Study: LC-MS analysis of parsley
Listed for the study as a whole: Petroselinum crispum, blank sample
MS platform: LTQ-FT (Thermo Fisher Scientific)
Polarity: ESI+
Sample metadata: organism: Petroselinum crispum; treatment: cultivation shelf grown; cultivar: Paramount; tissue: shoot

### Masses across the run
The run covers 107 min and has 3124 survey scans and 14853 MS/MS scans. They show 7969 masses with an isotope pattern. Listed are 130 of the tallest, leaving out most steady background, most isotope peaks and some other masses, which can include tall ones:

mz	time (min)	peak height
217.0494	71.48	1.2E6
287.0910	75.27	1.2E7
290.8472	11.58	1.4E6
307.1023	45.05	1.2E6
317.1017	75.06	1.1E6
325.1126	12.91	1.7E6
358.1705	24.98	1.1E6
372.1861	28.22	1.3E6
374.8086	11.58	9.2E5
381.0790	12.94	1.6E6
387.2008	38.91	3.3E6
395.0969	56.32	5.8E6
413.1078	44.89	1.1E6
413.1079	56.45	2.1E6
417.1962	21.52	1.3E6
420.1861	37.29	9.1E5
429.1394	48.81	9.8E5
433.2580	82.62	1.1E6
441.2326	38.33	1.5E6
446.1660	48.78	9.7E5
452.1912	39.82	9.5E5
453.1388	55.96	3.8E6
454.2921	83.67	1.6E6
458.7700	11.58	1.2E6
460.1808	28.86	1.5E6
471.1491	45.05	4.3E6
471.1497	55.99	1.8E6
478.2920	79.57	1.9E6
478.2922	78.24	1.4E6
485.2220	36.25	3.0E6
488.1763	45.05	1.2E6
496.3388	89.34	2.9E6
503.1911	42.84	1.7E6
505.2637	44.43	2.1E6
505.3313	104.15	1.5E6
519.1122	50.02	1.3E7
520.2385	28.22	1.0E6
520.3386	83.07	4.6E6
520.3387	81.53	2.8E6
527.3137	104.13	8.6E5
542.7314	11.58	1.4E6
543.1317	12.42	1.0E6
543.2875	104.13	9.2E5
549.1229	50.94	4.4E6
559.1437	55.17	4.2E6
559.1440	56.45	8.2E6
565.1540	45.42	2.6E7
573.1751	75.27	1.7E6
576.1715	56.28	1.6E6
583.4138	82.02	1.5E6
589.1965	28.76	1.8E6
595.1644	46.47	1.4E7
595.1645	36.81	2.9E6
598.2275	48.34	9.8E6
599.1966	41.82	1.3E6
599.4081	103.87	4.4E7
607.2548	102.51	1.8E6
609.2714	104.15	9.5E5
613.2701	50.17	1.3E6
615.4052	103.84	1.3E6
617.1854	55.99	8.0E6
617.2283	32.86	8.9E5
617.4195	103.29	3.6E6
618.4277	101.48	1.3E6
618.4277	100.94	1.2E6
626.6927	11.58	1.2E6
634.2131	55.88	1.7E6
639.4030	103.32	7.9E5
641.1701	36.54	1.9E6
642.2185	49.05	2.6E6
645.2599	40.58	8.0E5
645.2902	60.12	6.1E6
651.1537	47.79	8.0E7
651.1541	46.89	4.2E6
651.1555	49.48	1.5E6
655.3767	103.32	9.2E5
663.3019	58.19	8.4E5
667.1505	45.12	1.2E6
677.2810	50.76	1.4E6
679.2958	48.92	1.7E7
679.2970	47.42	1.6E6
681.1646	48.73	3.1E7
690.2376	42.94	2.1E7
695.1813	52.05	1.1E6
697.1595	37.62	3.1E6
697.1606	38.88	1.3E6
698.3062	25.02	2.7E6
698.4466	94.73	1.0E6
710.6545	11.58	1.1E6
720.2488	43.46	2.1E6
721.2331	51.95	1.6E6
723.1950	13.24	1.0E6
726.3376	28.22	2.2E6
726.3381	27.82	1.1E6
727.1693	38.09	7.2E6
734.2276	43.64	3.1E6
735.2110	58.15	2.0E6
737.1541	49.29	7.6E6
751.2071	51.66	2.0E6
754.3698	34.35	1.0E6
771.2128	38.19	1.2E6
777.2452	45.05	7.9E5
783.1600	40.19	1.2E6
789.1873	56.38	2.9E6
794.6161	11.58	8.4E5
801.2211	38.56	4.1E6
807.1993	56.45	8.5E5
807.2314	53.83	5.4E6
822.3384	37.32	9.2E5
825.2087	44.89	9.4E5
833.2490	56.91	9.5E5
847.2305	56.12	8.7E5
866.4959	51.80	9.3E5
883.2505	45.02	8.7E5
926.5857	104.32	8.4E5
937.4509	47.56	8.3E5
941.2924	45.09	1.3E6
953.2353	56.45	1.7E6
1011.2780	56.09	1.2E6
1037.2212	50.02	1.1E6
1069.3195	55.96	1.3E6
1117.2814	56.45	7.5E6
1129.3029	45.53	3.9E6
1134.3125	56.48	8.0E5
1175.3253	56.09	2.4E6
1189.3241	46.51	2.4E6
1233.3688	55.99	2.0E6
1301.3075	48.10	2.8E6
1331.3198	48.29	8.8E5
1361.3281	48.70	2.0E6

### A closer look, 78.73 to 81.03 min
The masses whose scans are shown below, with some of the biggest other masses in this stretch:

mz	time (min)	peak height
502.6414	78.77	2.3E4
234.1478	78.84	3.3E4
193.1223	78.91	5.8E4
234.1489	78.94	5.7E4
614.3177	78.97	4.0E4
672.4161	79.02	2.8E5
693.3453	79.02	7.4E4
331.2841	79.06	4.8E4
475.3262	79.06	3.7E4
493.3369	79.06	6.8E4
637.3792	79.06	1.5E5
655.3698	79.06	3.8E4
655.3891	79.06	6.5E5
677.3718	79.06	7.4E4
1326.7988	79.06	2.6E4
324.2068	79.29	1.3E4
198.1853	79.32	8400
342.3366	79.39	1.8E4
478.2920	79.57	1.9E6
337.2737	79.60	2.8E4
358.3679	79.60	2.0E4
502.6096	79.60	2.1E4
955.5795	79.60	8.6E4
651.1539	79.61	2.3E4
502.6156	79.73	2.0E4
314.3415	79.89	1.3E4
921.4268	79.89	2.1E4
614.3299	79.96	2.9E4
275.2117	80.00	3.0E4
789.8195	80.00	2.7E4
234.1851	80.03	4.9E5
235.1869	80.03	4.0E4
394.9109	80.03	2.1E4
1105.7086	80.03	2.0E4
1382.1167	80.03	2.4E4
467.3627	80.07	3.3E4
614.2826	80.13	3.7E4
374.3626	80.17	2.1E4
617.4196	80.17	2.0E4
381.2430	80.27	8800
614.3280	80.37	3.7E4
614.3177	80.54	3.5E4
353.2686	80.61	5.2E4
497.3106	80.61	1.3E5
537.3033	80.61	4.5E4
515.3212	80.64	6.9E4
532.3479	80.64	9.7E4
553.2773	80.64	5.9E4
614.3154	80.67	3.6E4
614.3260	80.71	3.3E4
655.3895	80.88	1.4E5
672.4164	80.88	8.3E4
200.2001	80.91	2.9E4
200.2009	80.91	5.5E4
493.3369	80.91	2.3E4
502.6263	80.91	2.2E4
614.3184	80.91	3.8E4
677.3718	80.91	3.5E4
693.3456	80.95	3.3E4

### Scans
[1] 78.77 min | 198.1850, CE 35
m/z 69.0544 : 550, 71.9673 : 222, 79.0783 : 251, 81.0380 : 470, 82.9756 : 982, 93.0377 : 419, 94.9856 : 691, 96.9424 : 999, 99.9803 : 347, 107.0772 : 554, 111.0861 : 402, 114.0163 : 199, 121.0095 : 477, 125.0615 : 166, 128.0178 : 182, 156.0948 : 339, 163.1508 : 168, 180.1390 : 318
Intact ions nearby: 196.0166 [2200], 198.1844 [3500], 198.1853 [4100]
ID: Tentative composition C12H24NO+. Much of the strong signal is not assigned to this ion.

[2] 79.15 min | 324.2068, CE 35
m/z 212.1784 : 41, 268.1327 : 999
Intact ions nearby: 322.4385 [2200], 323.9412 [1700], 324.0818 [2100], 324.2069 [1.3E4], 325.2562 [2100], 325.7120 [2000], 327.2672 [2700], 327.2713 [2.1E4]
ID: Tentative composition C20H26N3O+. This scan alone may not settle the call. Much of the strong signal is not assigned to this ion.

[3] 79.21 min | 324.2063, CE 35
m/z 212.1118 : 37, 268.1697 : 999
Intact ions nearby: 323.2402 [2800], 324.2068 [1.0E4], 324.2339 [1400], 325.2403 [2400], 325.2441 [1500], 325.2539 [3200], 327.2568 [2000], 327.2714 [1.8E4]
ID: Tentative composition C20H26N3O+. This scan alone may not settle the call.
Assigned peaks: 268.1697 = C18H22NO+ (C2H4N2 lost)

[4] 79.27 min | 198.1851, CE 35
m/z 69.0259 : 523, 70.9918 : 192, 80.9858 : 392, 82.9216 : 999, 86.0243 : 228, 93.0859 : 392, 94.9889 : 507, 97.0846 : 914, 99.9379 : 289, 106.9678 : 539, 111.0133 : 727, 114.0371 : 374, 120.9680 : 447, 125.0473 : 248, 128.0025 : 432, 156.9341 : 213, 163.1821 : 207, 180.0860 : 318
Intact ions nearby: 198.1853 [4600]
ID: Tentative composition C12H24NO+. Much of the strong signal is not assigned to this ion.

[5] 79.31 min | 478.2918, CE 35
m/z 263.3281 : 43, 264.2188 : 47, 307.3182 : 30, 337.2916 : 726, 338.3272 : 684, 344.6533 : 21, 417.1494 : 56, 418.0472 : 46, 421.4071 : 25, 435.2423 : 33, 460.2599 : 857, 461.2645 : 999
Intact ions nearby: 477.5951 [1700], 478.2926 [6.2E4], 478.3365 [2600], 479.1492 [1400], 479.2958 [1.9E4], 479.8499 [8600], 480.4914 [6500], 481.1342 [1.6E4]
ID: Formula candidates: C26H44N3OS2+ 0.71. If right, neutral C26H43N3OS2, [M+H]+. Under C26H44N3OS2+: assigned product ions: 461.2645 C26H41N2OS2+, 337.2916 C22H41S+. Mass differences fit NH3 to 461.2645.

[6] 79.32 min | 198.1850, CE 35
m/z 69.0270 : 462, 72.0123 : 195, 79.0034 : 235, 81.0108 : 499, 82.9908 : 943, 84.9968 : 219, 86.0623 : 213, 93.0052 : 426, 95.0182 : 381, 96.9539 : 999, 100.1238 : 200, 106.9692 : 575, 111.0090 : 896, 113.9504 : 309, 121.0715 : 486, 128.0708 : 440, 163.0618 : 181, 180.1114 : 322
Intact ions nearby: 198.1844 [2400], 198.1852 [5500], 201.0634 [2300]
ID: Tentative composition C12H24NO+. Much of the strong signal is not assigned to this ion.

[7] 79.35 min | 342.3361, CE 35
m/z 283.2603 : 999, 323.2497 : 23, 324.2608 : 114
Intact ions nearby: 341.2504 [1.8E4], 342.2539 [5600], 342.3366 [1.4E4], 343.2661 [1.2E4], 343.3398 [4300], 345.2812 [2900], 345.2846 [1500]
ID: Tentative composition C21H44NO2+. Much of the strong signal is not assigned to this ion.

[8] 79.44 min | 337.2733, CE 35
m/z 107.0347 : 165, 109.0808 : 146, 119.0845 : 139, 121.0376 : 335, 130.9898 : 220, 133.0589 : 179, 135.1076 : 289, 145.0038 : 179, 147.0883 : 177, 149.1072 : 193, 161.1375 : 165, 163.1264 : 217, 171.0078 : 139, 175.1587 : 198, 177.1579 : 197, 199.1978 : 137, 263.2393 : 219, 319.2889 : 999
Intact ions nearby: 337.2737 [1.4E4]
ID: Tentative composition C21H37O3+. Much of the strong signal is not assigned to this ion.

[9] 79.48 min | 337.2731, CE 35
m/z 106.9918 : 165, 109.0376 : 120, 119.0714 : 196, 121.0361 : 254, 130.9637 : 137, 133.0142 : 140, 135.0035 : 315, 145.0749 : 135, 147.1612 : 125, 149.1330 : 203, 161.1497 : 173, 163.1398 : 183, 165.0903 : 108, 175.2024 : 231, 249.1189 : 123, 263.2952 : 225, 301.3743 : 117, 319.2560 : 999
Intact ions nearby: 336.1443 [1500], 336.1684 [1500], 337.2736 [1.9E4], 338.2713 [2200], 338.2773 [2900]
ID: Tentative composition C21H37O3+. Much of the strong signal is not assigned to this ion.

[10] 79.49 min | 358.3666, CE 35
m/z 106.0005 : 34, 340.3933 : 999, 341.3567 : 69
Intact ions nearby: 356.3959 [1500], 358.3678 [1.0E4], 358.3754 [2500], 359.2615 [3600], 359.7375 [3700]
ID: Tentative composition C22H48NO2+. This scan alone may not settle the call. Much of the strong signal is not assigned to this ion.

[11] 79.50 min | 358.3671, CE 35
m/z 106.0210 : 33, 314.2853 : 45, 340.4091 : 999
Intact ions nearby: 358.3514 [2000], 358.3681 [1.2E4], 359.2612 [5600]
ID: Tentative composition C22H48NO2+. This scan alone may not settle the call. Much of the strong signal is not assigned to this ion.

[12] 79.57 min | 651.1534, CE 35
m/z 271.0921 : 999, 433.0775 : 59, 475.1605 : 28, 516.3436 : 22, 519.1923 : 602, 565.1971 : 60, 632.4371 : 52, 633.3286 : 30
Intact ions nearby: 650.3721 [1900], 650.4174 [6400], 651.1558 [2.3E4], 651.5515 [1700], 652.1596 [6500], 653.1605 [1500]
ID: Composition C29H31O17+; not identified further. This scan alone may not settle the call. Much of the strong signal is not assigned to this ion.

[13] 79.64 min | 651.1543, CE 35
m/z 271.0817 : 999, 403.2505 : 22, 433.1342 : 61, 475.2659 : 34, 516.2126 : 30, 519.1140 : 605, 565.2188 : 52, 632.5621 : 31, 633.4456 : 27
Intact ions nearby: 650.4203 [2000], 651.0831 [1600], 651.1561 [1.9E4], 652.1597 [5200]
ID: Composition C29H31O17+; not identified further. This scan alone may not settle the call.
Assigned peaks: 271.0817 = C12H15O7+; 433.1342 = C18H25O12+; 519.1140 = C24H23O13+

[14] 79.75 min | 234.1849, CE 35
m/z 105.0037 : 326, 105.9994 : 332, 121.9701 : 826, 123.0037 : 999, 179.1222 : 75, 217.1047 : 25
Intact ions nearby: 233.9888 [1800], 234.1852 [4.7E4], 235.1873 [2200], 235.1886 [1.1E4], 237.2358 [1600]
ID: Tentative composition C15H24NO+. Much of the strong signal is not assigned to this ion.

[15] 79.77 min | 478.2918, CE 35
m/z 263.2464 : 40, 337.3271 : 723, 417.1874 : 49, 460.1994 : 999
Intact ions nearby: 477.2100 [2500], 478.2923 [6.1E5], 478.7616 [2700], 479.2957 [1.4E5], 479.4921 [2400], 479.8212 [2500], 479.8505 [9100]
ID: Tentative composition C23H45NO7P+. This scan alone may not settle the call. Much of the strong signal is not assigned to this ion.

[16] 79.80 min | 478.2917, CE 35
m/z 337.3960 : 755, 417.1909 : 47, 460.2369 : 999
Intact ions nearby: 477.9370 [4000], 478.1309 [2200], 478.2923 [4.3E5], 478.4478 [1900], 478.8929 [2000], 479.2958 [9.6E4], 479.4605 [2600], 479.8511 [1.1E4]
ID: Tentative composition C23H45NO7P+. This scan alone may not settle the call. Much of the strong signal is not assigned to this ion.

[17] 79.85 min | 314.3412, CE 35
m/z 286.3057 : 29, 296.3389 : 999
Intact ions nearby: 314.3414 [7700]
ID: Tentative composition C20H44NO+. This scan alone may not settle the call. Much of the strong signal is not assigned to this ion.

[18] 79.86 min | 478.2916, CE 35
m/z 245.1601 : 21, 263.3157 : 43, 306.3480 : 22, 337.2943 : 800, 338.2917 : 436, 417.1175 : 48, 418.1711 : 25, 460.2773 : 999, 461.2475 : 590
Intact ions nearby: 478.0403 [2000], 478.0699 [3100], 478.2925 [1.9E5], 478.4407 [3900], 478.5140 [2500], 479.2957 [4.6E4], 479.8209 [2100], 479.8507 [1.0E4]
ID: Tentative composition C23H45NO7P+. This scan alone may not settle the call.

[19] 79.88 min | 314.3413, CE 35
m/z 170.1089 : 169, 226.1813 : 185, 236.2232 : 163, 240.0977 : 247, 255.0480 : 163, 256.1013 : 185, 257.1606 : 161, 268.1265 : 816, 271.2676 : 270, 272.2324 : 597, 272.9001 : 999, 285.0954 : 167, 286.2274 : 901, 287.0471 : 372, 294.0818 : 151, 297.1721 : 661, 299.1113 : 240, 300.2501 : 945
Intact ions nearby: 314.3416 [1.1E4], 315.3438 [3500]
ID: Tentative composition C20H44NO+. This scan alone may not settle the call. Much of the strong signal is not assigned to this ion.

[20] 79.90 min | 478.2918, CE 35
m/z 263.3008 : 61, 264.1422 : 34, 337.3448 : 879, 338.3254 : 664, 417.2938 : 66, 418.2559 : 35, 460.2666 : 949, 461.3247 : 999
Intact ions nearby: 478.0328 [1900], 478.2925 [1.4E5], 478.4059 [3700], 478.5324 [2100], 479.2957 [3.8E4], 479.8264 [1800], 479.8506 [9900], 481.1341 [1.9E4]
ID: Tentative composition C23H45NO7P+. This scan alone may not settle the call. Much of the strong signal is not assigned to this ion.

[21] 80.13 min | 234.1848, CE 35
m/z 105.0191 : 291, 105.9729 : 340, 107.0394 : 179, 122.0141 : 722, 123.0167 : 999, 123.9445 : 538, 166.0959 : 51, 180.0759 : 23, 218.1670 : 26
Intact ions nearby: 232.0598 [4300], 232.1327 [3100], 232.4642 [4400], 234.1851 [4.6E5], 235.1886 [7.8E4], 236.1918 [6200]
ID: Tentative composition C15H24NO+. This scan alone may not settle the call. Much of the strong signal is not assigned to this ion.

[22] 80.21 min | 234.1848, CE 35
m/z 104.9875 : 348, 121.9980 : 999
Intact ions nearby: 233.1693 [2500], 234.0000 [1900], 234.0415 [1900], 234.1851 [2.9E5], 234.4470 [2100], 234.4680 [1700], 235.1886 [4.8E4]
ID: Tentative composition C15H24NO+. This scan alone may not settle the call. Much of the strong signal is not assigned to this ion.

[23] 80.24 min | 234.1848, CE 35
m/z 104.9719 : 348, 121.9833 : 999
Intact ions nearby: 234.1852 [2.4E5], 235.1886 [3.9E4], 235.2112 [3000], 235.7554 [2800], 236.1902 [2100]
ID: Composition C15H24NO+; not identified further. This scan alone may not settle the call. Much of the strong signal is not assigned to this ion.

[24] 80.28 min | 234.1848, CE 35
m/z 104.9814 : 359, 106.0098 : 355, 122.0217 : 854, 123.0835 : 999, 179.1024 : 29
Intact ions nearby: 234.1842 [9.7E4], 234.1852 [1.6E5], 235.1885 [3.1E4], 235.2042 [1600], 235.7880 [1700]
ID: Composition C15H24NO+; not identified further. This scan alone may not settle the call. Much of the strong signal is not assigned to this ion.

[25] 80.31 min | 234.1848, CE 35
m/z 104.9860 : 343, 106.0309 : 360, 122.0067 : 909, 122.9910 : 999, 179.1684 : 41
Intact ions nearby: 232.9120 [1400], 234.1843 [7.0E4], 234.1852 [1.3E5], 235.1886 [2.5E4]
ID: Composition C15H24NO+; not identified further. This scan alone may not settle the call. Much of the strong signal is not assigned to this ion.

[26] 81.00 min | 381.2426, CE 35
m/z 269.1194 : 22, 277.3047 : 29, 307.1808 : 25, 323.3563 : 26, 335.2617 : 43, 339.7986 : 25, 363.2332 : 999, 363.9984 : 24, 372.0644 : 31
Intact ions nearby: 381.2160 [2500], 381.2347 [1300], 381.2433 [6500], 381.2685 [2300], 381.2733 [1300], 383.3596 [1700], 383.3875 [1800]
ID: Mass differences fit H2O to 363.2332. The spectrum may be mixed.

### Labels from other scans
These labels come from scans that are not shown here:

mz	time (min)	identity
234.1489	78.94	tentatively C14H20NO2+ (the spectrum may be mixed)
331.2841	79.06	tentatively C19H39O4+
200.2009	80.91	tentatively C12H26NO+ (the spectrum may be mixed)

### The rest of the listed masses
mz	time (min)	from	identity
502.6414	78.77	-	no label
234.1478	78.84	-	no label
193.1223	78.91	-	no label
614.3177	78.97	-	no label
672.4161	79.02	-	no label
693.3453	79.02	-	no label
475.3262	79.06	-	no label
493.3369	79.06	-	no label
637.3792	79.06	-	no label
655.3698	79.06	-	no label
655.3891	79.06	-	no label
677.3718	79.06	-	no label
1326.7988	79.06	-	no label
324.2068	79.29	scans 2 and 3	tentatively C20H26N3O+ (the spectrum may be mixed)
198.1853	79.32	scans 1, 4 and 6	tentatively C12H24NO+ (the spectrum may be mixed)
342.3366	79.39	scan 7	tentatively C21H44NO2+ (the spectrum may be mixed)
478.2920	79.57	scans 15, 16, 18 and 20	tentatively C23H45NO7P+ (the spectrum may be mixed)
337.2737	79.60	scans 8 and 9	tentatively C21H37O3+ (the spectrum may be mixed)
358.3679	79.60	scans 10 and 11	tentatively C22H48NO2+ (the spectrum may be mixed)
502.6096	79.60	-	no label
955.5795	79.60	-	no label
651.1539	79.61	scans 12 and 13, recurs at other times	probably C29H31O17+ (the spectrum may be mixed) (perhaps background, or a peak's tail)
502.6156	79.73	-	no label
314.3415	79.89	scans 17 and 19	tentatively C20H44NO+ (the spectrum may be mixed)
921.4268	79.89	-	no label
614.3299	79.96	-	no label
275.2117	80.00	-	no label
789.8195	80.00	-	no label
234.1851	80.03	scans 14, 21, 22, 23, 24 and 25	tentatively C15H24NO+ (the spectrum may be mixed)
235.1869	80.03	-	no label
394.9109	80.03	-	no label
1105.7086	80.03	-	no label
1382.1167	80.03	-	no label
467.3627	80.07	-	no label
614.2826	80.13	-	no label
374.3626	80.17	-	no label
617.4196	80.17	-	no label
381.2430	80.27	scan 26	no label
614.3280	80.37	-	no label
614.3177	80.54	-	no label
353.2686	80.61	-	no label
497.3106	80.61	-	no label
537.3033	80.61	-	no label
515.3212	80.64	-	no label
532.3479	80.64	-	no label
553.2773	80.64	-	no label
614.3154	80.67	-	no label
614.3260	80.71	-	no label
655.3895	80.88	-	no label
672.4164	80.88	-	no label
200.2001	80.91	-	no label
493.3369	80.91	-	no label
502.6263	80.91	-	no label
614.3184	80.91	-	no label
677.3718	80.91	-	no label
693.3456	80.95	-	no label